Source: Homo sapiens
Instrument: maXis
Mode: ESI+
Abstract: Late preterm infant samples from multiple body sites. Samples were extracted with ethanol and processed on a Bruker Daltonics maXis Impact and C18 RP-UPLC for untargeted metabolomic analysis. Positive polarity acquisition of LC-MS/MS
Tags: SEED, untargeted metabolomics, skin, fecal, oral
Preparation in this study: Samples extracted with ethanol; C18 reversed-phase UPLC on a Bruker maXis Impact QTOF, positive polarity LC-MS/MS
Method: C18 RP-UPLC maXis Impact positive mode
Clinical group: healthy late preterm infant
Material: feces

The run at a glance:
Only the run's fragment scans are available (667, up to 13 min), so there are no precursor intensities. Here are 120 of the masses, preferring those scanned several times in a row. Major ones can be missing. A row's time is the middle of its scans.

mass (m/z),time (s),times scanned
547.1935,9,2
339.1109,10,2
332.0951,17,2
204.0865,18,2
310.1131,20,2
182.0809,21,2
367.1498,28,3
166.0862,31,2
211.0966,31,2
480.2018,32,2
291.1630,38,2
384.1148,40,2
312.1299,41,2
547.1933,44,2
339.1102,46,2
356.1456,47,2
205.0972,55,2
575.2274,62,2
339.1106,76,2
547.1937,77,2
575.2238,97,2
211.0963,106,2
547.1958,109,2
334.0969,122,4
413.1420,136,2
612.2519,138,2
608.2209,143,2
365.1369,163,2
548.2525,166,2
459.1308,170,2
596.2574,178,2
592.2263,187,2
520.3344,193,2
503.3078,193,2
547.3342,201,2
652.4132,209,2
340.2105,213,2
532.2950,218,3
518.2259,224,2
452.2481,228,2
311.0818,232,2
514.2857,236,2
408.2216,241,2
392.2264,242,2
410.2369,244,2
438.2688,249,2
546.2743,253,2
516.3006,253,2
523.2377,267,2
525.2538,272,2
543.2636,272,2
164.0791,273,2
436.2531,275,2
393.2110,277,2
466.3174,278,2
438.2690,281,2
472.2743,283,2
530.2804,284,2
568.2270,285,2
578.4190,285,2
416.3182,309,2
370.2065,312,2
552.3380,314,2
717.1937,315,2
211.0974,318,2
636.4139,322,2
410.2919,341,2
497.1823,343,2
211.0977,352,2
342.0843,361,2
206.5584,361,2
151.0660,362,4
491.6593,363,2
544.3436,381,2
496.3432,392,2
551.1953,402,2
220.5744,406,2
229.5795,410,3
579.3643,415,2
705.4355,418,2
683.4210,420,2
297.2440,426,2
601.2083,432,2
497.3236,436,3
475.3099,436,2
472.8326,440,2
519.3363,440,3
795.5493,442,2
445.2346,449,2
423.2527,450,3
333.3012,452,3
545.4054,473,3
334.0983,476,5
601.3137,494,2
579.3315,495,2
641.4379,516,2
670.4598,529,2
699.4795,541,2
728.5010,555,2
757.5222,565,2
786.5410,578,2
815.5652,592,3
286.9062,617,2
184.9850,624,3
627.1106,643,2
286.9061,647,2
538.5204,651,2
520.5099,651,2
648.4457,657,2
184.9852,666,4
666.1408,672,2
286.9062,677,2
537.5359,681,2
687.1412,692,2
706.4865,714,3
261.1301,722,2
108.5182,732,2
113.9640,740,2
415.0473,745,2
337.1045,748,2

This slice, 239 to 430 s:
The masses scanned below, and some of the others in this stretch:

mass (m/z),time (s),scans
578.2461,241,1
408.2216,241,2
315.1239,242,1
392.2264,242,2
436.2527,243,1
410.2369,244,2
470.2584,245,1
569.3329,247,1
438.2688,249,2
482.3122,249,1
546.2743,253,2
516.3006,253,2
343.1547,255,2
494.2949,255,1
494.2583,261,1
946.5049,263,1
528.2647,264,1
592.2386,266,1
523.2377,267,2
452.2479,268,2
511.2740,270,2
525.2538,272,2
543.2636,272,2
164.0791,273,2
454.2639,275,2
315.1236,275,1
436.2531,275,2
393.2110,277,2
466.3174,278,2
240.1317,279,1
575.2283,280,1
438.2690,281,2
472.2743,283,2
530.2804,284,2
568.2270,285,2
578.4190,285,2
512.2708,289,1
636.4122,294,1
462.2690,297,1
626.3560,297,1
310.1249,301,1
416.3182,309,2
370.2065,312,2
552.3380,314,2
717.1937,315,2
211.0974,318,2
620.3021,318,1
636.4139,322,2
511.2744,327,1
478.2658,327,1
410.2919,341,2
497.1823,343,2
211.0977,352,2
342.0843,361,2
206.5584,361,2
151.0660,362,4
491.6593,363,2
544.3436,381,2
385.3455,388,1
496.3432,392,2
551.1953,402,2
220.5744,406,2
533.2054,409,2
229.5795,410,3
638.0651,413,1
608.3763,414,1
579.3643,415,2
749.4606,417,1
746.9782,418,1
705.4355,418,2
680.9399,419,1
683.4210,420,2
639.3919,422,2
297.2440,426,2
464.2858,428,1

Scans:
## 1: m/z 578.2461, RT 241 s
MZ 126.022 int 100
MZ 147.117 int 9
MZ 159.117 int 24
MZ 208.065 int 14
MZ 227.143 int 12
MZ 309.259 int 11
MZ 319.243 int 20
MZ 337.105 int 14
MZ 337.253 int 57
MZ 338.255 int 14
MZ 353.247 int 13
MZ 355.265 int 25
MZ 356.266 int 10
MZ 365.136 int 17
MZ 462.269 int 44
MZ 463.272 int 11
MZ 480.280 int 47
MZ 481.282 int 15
Candidate ion formulas, none certain: C30H41KN3O4S+ 0.60; C26H44NO9S2+ 0.09. If right, neutral C30H41N3O4S, [M+K]+. If C30H41KN3O4S+: peaks explained: 480.280 C30H39KN3+, 365.136 C21H26KOS+, 337.105 C19H22KOS+, 309.259 C23H33+, 208.065 C7H14NO4S+, 159.117 C12H15+, 147.117 C11H15+, 126.022 C2H8NO3S+. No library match.

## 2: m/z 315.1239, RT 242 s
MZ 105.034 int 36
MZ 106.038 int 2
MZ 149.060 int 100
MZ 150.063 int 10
Tentatively Diethylene glycol dibenzoate, O=C(OCCOCCOC(=O)c1ccccc1)c1ccccc1 (C18H18O5, [M+H]+). Confidence 0.56.
Fragment ions: 149.060 C9H9O2+ (loss of C9H10O3); 105.034 C7H5O+
Structure candidates for C18H18O5 [M+H]+, most likely first: Diethylene glycol dibenzoate, O=C(OCCOCCOC(=O)c1ccccc1)c1ccccc1 0.56; other 0.44

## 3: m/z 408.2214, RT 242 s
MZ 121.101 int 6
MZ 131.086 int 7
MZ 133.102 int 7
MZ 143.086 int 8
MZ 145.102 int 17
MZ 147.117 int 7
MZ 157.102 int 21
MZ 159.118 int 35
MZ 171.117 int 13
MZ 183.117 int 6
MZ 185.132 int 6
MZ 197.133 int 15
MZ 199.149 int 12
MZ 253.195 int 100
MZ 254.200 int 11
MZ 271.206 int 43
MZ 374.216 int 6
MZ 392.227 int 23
Ion formula probably C22H34NO4S+. A better scan would help confirm this. Confidence 0.76.
Fragment ions: 271.206 C19H27O+ (loss of C3H7NO3S); 253.195 C19H25+ (loss of C3H9NO4S); 199.149 C15H19+; 197.133 C15H17+; 185.132 C14H17+; 183.117 C14H15+; 171.117 C13H15+; 159.118 C12H15+; 157.102 C12H13+; 147.117 C11H15+; 145.102 C11H13+; 143.086 C11H11+; 133.102 C10H13+; 131.086 C10H11+; 121.101 C9H13+

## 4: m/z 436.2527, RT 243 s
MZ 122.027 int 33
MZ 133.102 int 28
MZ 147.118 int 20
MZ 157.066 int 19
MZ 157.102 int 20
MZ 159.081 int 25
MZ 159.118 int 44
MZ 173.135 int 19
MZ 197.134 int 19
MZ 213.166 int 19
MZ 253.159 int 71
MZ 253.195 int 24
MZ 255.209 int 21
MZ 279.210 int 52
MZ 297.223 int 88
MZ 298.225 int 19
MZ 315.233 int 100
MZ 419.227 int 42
Tentatively CC(=O)C1C(SCC(N)C(=O)O)CC2C3CC=C4CC(O)CCC4(C)C3CCC21C or a related isomer (C24H37NO4S, [M+H]+). Confidence 0.50.
Fragment ions: 419.227 C24H35O4S+ (loss of NH3); 315.233 C21H31O2+ (loss of C3H7NO2S); 297.223 C21H29O+ (loss of C3H9NO3S); 279.210 C21H27+; 253.195 C19H25+ (loss of C5H13NO4S); 253.159 C18H21O+; 213.166 C13H25S+; 197.134 C15H17+; 159.118 C12H15+; 159.081 C11H11O+; 157.102 C12H13+; 157.066 C11H9O+; 147.118 C11H15+; 133.102 C10H13+; 122.027 C3H8NO2S+
Structure candidates for C24H37NO4S [M+H]+, most likely first: CC(=O)C1C(SCC(N)C(=O)O)CC2C3CC=C4CC(O)CCC4(C)C3CCC21C 0.32; other 0.68

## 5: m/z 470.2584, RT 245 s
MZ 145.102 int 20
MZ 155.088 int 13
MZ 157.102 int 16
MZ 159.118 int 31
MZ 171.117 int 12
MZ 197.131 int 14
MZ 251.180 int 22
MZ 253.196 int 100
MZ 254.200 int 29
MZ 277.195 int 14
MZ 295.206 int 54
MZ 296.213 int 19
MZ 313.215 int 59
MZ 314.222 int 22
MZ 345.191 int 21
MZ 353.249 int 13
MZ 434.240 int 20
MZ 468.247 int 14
Low-mass fragments fit 171.117 C13H15+, 159.118 C12H15+, 157.102 C12H13+, 145.102 C11H13+. Formula: undetermined. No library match.

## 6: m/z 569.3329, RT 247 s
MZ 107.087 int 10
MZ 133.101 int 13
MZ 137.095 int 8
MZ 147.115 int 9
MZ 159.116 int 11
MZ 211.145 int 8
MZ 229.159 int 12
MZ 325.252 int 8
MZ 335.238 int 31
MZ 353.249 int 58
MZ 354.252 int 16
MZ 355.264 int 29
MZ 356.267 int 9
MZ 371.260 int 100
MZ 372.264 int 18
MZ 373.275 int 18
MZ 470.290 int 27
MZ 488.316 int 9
Ion formula probably C30H49O10+. Confidence 0.67. Likely class: Steroids and steroid derivatives.
Fragment ions: 373.275 C24H37O3+ (loss of C6H12O7); 371.260 C24H35O3+ (loss of C6H14O7); 355.264 C24H35O2+; 325.252 C23H33O+; 229.159 C16H21O+; 159.116 C12H15+; 137.095 C9H13O+; 133.101 C10H13+; 107.087 C8H11+

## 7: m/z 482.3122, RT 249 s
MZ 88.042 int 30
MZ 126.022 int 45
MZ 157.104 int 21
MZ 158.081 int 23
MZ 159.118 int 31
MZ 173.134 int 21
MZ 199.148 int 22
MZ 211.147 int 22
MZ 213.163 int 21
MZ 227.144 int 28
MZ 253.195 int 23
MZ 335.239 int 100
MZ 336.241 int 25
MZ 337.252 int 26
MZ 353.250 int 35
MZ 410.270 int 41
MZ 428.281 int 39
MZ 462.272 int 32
Ion formula probably C26H44NO7+. Another ion of the same compound would help confirm this. Confidence 0.74.
Fragment ions: 428.281 C26H38NO4+ (loss of 3 H2O); 410.270 C26H36NO3+; 353.250 C24H33O2+; 337.252 C24H33O+; 335.239 C24H31O+; 253.195 C19H25+; 227.144 C16H19O+; 213.163 C16H21+; 211.147 C16H19+; 199.148 C15H19+; 173.134 C13H17+; 159.118 C12H15+; 158.081 C7H12NO3+

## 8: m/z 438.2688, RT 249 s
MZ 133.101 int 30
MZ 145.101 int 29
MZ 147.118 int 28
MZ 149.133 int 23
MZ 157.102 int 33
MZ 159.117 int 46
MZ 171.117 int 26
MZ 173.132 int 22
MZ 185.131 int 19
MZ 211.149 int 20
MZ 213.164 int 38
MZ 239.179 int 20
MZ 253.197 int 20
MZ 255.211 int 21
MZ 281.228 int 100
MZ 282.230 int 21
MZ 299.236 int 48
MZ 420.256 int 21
C24H40NO4S+; most likely C24H39NO4S as [M+H]+. No structure assigned. Confidence 0.85. Likely class: Steroids and steroid derivatives.
Fragment ions: 420.256 C24H38NO3S+ (loss of H2O); 299.236 C21H31O+ (loss of C3H9NO3S); 281.228 C21H29+; 255.211 C19H27+ (loss of C5H13NO4S); 239.179 C18H23+; 213.164 C16H21+; 211.149 C16H19+; 173.132 C13H17+; 171.117 C13H15+; 159.117 C12H15+; 157.102 C12H13+; 149.133 C11H17+; 147.118 C11H15+; 145.101 C11H13+; 133.101 C10H13+

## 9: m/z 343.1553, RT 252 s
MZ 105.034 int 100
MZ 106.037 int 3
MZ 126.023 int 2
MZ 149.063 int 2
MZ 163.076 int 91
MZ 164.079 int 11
Tentatively Di(propylene glycol) dibenzoate, CC(COCC(C)OC(=O)c1ccccc1)OC(=O)c1ccccc1 (C20H22O5, [M+H]+). Confidence 0.61. Likely class: Benzene and substituted derivatives.
Fragment ions: 163.076 C10H11O2+ (loss of C10H12O3); 105.034 C7H5O+
Structure candidates for C20H22O5 [M+H]+, most likely first: Di(propylene glycol) dibenzoate, CC(COCC(C)OC(=O)c1ccccc1)OC(=O)c1ccccc1 0.61; 2-(2-benzoyloxypropoxy)propyl benzoate, CC(COC(=O)c1ccccc1)OCC(C)OC(=O)c1ccccc1 0.11; 3-(3-benzoyloxypropoxy)propyl benzoate, O=C(OCCCOCCCOC(=O)c1ccccc1)c1ccccc1 0.10; 2-(1-benzoyloxypropan-2-yloxy)propyl benzoate, CC(COC(=O)c1ccccc1)OC(C)COC(=O)c1ccccc1 0.09; other 0.09

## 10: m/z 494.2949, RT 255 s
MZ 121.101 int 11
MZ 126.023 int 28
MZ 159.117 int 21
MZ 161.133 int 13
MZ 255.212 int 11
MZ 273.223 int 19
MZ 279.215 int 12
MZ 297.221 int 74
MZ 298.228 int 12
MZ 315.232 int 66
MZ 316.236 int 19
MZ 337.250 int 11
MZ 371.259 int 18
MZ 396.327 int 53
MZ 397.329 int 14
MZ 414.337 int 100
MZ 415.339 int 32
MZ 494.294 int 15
Ion formula probably C27H44NO5S+. Confidence 0.59.
Fragment ions: 494.294 C27H44NO5S+ precursor; 414.337 C27H44NO2+ (loss of SO3); 396.327 C27H42NO+ (loss of H2O4S); 371.259 C24H35O3+ (loss of C3H9NO2S); 315.232 C21H31O2+ (loss of C6H13NO3S); 297.221 C21H29O+ (loss of C6H15NO4S); 273.223 C19H29O+; 255.212 C19H27+; 161.133 C12H17+; 159.117 C12H15+; 126.023 C2H8NO3S+; 121.101 C9H13+

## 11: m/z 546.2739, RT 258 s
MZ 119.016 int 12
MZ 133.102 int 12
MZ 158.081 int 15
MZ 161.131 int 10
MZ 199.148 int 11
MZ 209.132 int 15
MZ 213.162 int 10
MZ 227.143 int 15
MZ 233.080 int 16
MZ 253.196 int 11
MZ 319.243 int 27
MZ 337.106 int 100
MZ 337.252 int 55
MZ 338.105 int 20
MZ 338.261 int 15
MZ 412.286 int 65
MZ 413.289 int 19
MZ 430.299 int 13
Ion formula probably C26H44NO9S+. Confidence 0.67. Likely class: Steroids and steroid derivatives.
Fragment ions: 430.299 C23H44NO4S+ (loss of C3O5); 412.286 C23H42NO3S+ (loss of C3H2O6); 337.252 C24H33O+; 319.243 C24H31+; 253.196 C19H25+; 233.080 C13H13O4+; 227.143 C16H19O+; 209.132 C16H17+; 199.148 C15H19+; 158.081 C7H12NO3+; 133.102 C10H13+; 119.016 C4H7O2S+
Structure candidates for C26H43NO9S [M+H]+, most likely first: CC(CCC(=O)NCC(=O)O)C1CCC2C3C(O)CC4CC(OS(=O)(=O)O)CCC4(C)C3CC(O)C12C 0.17; CC(CCC(=O)NCC(=O)O)C1CCC2C3C(OS(=O)(=O)O)CC4CC(O)CCC4(C)C3CC(O)C12C 0.08; other 0.75

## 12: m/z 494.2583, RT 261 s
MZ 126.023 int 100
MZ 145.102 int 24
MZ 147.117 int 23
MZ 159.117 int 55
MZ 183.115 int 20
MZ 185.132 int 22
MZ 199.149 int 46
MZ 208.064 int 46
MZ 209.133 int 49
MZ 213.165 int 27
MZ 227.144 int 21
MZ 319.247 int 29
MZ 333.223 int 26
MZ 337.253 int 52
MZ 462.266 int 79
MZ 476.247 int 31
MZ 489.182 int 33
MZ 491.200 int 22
Ion formula probably C26H40NO6S+. Confidence 0.81. Likely class: Steroids and steroid derivatives.
Fragment ions: 476.247 C26H38NO5S+ (loss of H2O); 337.253 C24H33O+ (loss of C2H7NO5S); 227.144 C16H19O+; 213.165 C16H21+; 209.133 C16H17+; 208.064 C7H14NO4S+; 199.149 C15H19+; 185.132 C14H17+; 159.117 C12H15+; 147.117 C11H15+; 145.102 C11H13+; 126.023 C2H8NO3S+

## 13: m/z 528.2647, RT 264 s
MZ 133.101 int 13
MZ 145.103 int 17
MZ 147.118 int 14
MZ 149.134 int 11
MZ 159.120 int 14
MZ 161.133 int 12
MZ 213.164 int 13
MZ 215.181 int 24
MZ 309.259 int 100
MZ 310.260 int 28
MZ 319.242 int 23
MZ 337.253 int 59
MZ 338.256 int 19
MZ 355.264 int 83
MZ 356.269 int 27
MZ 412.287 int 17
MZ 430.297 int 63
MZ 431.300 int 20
C26H42NO8S+; most likely C26H41NO8S as [M+H]+. No structure assigned. Confidence 0.81. Likely class: Steroids and steroid derivatives.
Fragment ions: 430.297 C26H40NO4+ (loss of H2O4S); 412.287 C23H42NO3S+ (loss of C3O5); 355.264 C24H35O2+ (loss of C2H7NO6S); 337.253 C24H33O+; 319.242 C24H31+; 309.259 C23H33+; 215.181 C16H23+; 213.164 C16H21+; 161.133 C12H17+; 159.120 C9H19S+; 149.134 C11H17+; 147.118 C11H15+; 145.103 C11H13+; 133.101 C10H13+
Structure candidates for C26H41NO8S [M+H]+, most likely first: CC(CCC(=O)NCC(=O)O)C1CCC2C3CCC4CC(OS(=O)(=O)O)CCC4(C)C3CC(=O)C12C (in silico) 0.12; other 0.88

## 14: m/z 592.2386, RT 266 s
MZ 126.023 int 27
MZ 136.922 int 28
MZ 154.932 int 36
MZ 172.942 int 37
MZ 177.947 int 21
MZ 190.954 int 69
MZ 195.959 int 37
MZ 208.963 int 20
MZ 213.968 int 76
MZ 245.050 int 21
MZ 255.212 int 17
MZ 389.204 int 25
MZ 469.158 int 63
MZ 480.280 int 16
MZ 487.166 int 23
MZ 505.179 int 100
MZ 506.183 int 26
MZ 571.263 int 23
Formula: undetermined. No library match.

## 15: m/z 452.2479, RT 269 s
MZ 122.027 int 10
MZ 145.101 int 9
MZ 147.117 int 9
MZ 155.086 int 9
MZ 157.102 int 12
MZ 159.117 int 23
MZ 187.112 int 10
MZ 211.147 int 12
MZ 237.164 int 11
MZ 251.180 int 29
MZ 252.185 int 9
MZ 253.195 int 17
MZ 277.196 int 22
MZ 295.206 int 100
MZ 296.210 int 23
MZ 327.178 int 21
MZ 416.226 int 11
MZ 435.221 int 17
C24H38NO5S+; most likely C24H37NO5S as [M+H]+. No structure assigned. Confidence 0.75. Likely class: Steroids and steroid derivatives.
Fragment ions: 435.221 C24H35O5S+ (loss of NH3); 416.226 C24H34NO3S+ (loss of 2 H2O); 327.178 C21H27OS+; 295.206 C21H27O+; 277.196 C21H25+; 253.195 C19H25+ (loss of C5H13NO5S); 251.180 C19H23+; 237.164 C18H21+; 211.147 C16H19+; 187.112 C13H15O+; 159.117 C12H15+; 157.102 C12H13+; 155.086 C12H11+; 147.117 C11H15+; 145.101 C11H13+; 122.027 C3H8NO2S+

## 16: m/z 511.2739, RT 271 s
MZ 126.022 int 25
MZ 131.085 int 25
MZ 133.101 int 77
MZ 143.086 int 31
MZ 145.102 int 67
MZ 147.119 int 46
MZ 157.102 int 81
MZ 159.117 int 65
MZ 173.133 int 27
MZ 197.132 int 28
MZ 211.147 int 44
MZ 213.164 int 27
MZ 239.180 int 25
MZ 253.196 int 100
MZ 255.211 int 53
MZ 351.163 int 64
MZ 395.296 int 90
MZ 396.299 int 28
C27H43O7S+; most likely C27H42O7S as [M+H]+. No structure assigned. Confidence 0.75. Likely class: Steroids and steroid derivatives.
Fragment ions: 395.296 C24H43O2S+ (loss of C3O5); 351.163 C19H27O4S+ (loss of C8H16O3); 255.211 C19H27+; 253.196 C19H25+; 239.180 C18H23+; 213.164 C16H21+; 211.147 C16H19+; 197.132 C15H17+; 173.133 C13H17+; 159.117 C12H15+; 157.102 C12H13+; 147.119 C11H15+; 145.102 C11H13+; 143.086 C11H11+; 133.101 C10H13+; 131.085 C10H11+

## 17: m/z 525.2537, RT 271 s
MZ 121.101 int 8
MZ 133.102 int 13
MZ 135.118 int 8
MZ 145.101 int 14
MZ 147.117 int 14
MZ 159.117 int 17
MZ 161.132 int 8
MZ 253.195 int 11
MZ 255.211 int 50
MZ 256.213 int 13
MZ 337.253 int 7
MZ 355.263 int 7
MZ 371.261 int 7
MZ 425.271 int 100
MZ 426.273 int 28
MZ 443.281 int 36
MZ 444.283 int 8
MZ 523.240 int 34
Candidate ion formulas, none certain: C27H43O6P2+ 0.73. If right, neutral C27H42O6P2, [M+H]+. If C27H43O6P2+: assigned ions: 255.211 C19H27+, 161.132 C12H17+, 159.117 C12H15+, 147.117 C11H15+, 145.101 C11H13+, 135.118 C10H15+, 133.102 C10H13+, 121.101 C9H13+. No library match.

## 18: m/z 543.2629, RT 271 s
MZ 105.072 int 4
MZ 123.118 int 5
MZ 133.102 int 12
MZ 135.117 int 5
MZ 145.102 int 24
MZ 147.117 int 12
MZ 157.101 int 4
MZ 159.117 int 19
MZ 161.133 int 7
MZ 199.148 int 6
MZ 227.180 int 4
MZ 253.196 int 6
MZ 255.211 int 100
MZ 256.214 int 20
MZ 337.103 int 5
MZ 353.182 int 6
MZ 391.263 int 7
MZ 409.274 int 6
Low-mass fragments fit 161.133 C12H17+, 159.117 C12H15+, 147.117 C11H15+, 145.102 C11H13+, 133.102 C10H13+. Formula: undetermined. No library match.

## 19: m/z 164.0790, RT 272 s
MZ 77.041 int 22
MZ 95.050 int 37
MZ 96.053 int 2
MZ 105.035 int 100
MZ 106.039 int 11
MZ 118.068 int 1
The ion is C10H11O2+. What was isolated is the M+1 isotope of that ion. Confidence 0.97.

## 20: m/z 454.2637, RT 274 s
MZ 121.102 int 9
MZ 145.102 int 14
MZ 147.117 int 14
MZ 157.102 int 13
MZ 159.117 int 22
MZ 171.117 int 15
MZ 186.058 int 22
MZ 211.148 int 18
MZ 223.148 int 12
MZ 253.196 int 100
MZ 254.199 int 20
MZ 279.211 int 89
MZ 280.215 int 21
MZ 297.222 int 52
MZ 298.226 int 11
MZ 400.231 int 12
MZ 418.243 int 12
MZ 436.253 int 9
C24H40NO5S+; most likely C24H39NO5S as [M+H]+. No structure assigned. Confidence 0.73. Likely class: Steroids and steroid derivatives.
Fragment ions: 436.253 C24H38NO4S+ (loss of H2O); 418.243 C24H36NO3S+ (loss of 2 H2O); 400.231 C24H34NO2S+ (loss of 3 H2O); 297.222 C21H29O+; 279.211 C21H27+; 253.196 C19H25+; 223.148 C17H19+; 211.148 C16H19+; 186.058 C8H12NO2S+; 171.117 C13H15+; 159.117 C12H15+; 157.102 C12H13+; 147.117 C11H15+; 145.102 C11H13+; 121.102 C9H13+

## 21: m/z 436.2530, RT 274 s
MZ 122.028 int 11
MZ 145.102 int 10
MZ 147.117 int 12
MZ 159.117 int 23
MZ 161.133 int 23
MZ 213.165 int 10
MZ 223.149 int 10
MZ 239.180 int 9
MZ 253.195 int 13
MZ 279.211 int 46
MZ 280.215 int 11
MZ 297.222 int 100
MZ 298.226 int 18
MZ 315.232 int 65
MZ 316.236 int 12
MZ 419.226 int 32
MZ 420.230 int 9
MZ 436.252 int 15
Elutes with scan 20, and the two masses fit one molecule, C24H39NO5S, as [M+H]+ there and [M+H-H2O]+ here. That would make the ion C24H38NO4S+.
Fragment ions: 436.252 C24H38NO4S+ precursor; 419.226 C24H35O4S+ (loss of NH3); 315.232 C21H31O2+ (loss of C3H7NO2S); 297.222 C21H29O+ (loss of C3H9NO3S); 279.211 C21H27+; 253.195 C19H25+ (loss of C5H13NO4S); 239.180 C18H23+ (loss of C6H15NO4S); 223.149 C17H19+; 213.165 C16H21+; 161.133 C12H17+; 159.117 C12H15+; 147.117 C11H15+; 145.102 C11H13+; 122.028 C3H8NO2S+
Structure candidates for C24H37NO4S [M+H]+, most likely first: CC(=O)C1C(SCC(N)C(=O)O)CC2C3CC=C4CC(O)CCC4(C)C3CCC21C 0.54; other 0.46

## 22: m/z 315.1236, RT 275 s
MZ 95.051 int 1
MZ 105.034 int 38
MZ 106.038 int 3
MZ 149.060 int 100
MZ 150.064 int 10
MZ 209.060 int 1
Tentatively Diethylene glycol dibenzoate, O=C(OCCOCCOC(=O)c1ccccc1)c1ccccc1 (C18H18O5, [M+H]+). Confidence 0.56.
Fragment ions: 149.060 C9H9O2+ (loss of C9H10O3); 105.034 C7H5O+
Structure candidates for C18H18O5 [M+H]+, most likely first: Diethylene glycol dibenzoate, O=C(OCCOCCOC(=O)c1ccccc1)c1ccccc1 0.56; other 0.44

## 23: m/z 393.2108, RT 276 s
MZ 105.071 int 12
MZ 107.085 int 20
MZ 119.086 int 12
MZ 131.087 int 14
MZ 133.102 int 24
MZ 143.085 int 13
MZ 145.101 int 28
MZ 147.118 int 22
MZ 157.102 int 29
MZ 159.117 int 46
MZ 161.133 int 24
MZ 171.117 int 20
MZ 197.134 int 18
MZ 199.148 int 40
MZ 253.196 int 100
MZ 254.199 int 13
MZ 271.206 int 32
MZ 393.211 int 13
Ion formula probably C22H33O4S+. Confidence 0.53.
Fragment ions: 393.211 C22H33O4S+ precursor; 271.206 C19H27O+ (loss of C3H6O3S); 253.196 C19H25+ (loss of C3H8O4S); 199.148 C15H19+ (loss of C7H14O4S); 197.134 C15H17+ (loss of C7H16O4S); 171.117 C13H15+; 161.133 C12H17+; 159.117 C12H15+; 157.102 C12H13+; 147.118 C11H15+; 145.101 C11H13+; 143.085 C11H11+; 133.102 C10H13+; 131.087 C10H11+; 119.086 C9H11+; 107.085 C8H11+; 105.071 C8H9+
Structure candidates for C22H32O4S [M+H]+, most likely first: C=CCS(=O)(=O)OC1CCC2(C)C(=CCC3C4CCC(=O)C4(C)CCC32)C1 0.07; CC12CCC(O)CC1=CCC1C2CCC2(C)C(=O)CC(SCCC(=O)O)C12 0.03; other 0.90

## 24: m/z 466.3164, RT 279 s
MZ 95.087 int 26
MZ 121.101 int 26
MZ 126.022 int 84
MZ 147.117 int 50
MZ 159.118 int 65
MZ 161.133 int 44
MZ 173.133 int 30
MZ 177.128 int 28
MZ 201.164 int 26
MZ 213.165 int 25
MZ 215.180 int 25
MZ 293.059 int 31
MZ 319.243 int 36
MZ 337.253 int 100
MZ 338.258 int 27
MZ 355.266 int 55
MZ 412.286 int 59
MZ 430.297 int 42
C26H44NO6+; most likely C26H43NO6 as [M+H]+. No structure assigned. Confidence 0.95. Likely class: Steroids and steroid derivatives.
Fragment ions: 430.297 C26H40NO4+ (loss of 2 H2O); 412.286 C26H38NO3+ (loss of 3 H2O); 355.266 C24H35O2+; 337.253 C24H33O+; 319.243 C24H31+; 215.180 C16H23+; 213.165 C16H21+; 201.164 C15H21+; 177.128 C12H17O+; 173.133 C13H17+; 161.133 C12H17+; 159.118 C12H15+; 147.117 C11H15+; 121.101 C9H13+; 95.087 C7H11+
Structure candidates for C26H43NO6 [M+H]+, most likely first: CC(CCC(=O)NCC(=O)O)C1CCC2C3(O)CCC4CC(O)CCC4(C)C3CC(O)C12C 0.07; glycocholic acid, CC(CCC(=O)NCC(=O)O)C1CCC2C3C(O)CC4CC(O)CCC4(C)C3CC(O)C12C 0.04; glycohyocholic acid, CC(CCC(=O)NCC(=O)O)C1CCC2C3C(O)C(O)C4CC(O)CCC4(C)C3CCC12C 0.03; other 0.86

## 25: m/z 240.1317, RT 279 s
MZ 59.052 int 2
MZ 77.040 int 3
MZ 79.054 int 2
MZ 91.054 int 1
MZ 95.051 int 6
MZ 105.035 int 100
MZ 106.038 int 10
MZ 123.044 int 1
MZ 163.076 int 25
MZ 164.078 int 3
C13H19O4+; most likely C13H18O4 as [M+H]+. No structure assigned. Confidence 0.93. Likely class: Benzene and substituted derivatives. What was isolated is the M+1 isotope of that ion.

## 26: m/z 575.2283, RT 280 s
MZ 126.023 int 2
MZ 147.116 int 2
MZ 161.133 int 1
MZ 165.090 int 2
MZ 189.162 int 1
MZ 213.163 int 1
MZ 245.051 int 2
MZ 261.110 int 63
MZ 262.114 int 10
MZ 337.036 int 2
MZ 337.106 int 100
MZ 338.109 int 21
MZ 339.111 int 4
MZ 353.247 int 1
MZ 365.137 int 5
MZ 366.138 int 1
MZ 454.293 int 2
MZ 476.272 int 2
Ion formula probably C31H36NaO9+. Confidence 0.60.
Fragment ions: 261.110 C13H18NaO4+

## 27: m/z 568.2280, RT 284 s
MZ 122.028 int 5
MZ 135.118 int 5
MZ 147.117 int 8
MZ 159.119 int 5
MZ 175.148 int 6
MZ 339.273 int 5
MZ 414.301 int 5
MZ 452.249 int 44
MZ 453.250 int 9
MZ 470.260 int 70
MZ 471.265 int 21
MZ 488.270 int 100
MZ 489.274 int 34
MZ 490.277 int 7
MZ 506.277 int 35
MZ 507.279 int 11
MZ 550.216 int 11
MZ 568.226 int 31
Neutral losses: H2O to 550.216, SO3 to 488.270. Low-mass fragments fit 159.119 C12H15+, 135.118 C10H15+. Formula: undetermined. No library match.

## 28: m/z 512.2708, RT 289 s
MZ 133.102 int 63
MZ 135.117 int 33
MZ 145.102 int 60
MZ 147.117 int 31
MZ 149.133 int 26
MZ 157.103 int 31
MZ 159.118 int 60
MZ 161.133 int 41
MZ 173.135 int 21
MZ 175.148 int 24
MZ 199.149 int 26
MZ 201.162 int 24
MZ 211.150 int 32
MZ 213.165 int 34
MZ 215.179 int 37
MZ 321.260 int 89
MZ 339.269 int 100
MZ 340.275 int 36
Ion formula probably C26H42NO7S+. Confidence 0.67. Likely class: Steroids and steroid derivatives.
Fragment ions: 339.269 C24H35O+ (loss of C2H7NO6S); 215.179 C16H23+; 213.165 C16H21+; 211.150 C16H19+; 199.149 C15H19+; 175.148 C13H19+; 161.133 C12H17+; 159.118 C12H15+; 157.103 C12H13+; 149.133 C11H17+; 147.117 C11H15+; 145.102 C11H13+; 135.117 C10H15+; 133.102 C10H13+
Structure candidates for C26H41NO7S [M+H]+, most likely first: CC(CCC(=O)NCC(=O)O)C1CCC2C3CC=C4CC(OS(=O)(=O)O)CCC4(C)C3CCC12C 0.13; other 0.87

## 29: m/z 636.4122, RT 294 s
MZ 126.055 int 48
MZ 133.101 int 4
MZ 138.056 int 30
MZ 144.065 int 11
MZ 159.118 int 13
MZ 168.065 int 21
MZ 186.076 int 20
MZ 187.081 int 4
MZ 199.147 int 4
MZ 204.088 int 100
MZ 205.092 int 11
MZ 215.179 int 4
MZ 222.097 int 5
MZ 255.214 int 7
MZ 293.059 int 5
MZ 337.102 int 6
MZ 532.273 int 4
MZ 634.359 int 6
Low-mass fragments fit 159.118 C12H15+, 138.056 C7H8NO2+. Formula: undetermined. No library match.

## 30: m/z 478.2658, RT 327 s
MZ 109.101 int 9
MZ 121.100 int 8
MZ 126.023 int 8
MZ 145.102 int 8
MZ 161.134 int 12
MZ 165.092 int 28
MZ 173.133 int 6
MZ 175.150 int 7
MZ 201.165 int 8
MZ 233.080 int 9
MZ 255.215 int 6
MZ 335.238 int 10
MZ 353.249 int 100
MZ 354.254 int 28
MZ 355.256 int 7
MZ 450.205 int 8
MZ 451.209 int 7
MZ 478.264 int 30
Ion formula probably C26H40NO5S+. Confidence 0.56.
Fragment ions: 478.264 C26H40NO5S+ precursor; 335.238 C24H31O+; 255.215 C16H31S+; 233.080 C13H13O4+; 201.165 C15H21+; 175.150 C13H19+; 173.133 C13H17+; 165.092 C10H13O2+; 161.134 C12H17+; 145.102 C11H13+; 126.023 C2H8NO3S+; 109.101 C8H13+

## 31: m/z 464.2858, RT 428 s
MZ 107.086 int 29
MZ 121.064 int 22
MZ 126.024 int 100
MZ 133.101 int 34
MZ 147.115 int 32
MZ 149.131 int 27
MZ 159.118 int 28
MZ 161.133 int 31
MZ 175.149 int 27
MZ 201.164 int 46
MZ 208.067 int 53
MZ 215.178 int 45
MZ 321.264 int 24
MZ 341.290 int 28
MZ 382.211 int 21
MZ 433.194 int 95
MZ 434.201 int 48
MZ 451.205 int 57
The ion is C26H42NO4S+.

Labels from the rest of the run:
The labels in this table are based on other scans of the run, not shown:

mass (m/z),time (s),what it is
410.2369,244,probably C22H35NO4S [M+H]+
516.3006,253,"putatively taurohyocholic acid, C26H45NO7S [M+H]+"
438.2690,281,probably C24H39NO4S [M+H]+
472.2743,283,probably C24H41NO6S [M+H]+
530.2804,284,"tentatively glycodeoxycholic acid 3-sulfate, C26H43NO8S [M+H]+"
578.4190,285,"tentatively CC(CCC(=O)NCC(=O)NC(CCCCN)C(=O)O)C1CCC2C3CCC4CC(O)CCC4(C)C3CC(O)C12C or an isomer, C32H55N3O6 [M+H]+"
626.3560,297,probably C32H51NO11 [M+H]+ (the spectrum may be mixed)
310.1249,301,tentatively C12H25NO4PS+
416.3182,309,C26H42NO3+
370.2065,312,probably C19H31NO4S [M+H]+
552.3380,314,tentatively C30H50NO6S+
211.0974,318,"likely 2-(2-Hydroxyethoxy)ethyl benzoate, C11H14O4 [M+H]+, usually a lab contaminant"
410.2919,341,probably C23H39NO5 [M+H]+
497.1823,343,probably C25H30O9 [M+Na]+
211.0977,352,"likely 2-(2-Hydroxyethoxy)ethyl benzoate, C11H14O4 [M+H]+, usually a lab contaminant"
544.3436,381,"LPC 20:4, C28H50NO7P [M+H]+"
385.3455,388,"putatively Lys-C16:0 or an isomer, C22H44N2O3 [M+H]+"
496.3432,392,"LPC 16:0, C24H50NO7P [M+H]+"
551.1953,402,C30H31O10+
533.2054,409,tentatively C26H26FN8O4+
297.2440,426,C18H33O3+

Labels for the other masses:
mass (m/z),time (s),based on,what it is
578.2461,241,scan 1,unknown
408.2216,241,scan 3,tentatively C22H34NO4S+
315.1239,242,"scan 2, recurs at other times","tentatively Diethylene glycol dibenzoate, C18H18O5 [M+H]+, usually a lab contaminant (perhaps background, or a peak's tail)"
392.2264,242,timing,probably [M+H-H2O]+ of the molecule that gives 410.2369 (C22H35NO4S)
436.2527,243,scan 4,"tentatively CC(=O)C1C(SCC(N)C(=O)O)CC2C3CC=C4CC(O)CCC4(C)C3CCC21C or an isomer, C24H37NO4S [M+H]+"
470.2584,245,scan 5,unknown
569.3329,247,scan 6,tentatively C30H49O10+
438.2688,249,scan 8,probably C24H39NO4S [M+H]+
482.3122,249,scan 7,tentatively C26H44NO7+
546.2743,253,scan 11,tentatively C26H44NO9S+
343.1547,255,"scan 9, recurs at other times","tentatively Di(propylene glycol) dibenzoate, C20H22O5 [M+H]+, usually a lab contaminant (perhaps background, or a peak's tail)"
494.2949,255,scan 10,tentatively C27H44NO5S+
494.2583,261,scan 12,tentatively C26H40NO6S+
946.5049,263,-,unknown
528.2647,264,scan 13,probably C26H41NO8S [M+H]+
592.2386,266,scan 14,unknown
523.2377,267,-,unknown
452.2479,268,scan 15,probably C24H37NO5S [M+H]+
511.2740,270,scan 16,probably C27H42O7S [M+H]+
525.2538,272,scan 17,unknown
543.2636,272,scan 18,unknown
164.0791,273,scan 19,perhaps an isotope peak of C10H11O2+
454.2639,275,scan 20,probably C24H39NO5S [M+H]+
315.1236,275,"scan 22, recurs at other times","tentatively Diethylene glycol dibenzoate, C18H18O5 [M+H]+, usually a lab contaminant (perhaps background, or a peak's tail)"
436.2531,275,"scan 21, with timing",probably [M+H-H2O]+ of the molecule that gives 454.2639 (C24H39NO5S)
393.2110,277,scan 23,tentatively C22H33O4S+
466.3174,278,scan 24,probably C26H43NO6 [M+H]+
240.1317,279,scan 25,perhaps an isotope peak of C13H19O4+
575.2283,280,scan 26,tentatively C31H36NaO9+
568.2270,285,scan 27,unknown
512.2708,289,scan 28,tentatively C26H42NO7S+
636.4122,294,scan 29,unknown
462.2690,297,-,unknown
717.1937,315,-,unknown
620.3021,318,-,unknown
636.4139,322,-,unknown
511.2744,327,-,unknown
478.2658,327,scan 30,tentatively C26H40NO5S+
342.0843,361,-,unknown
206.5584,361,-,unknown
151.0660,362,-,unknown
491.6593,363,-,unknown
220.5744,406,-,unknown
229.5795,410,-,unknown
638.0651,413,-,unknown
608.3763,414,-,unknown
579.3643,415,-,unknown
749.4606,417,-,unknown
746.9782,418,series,"probably a PEG-type polymer or detergent, in a series with steps of C2H4O"
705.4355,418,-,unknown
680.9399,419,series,"probably a PEG-type polymer or detergent, in a series with steps of C2H4O"
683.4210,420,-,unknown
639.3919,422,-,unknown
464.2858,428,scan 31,probably C26H42NO4S+

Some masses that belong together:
- At 244 s, 2 masses probably come from one molecule, C22H35NO4S: 410.2369 [M+H]+ and 392.2264 [M+H-H2O]+.
- At 275 s, 2 masses probably come from one molecule, C24H39NO5S: 454.2639 [M+H]+ and 436.2531 [M+H-H2O]+.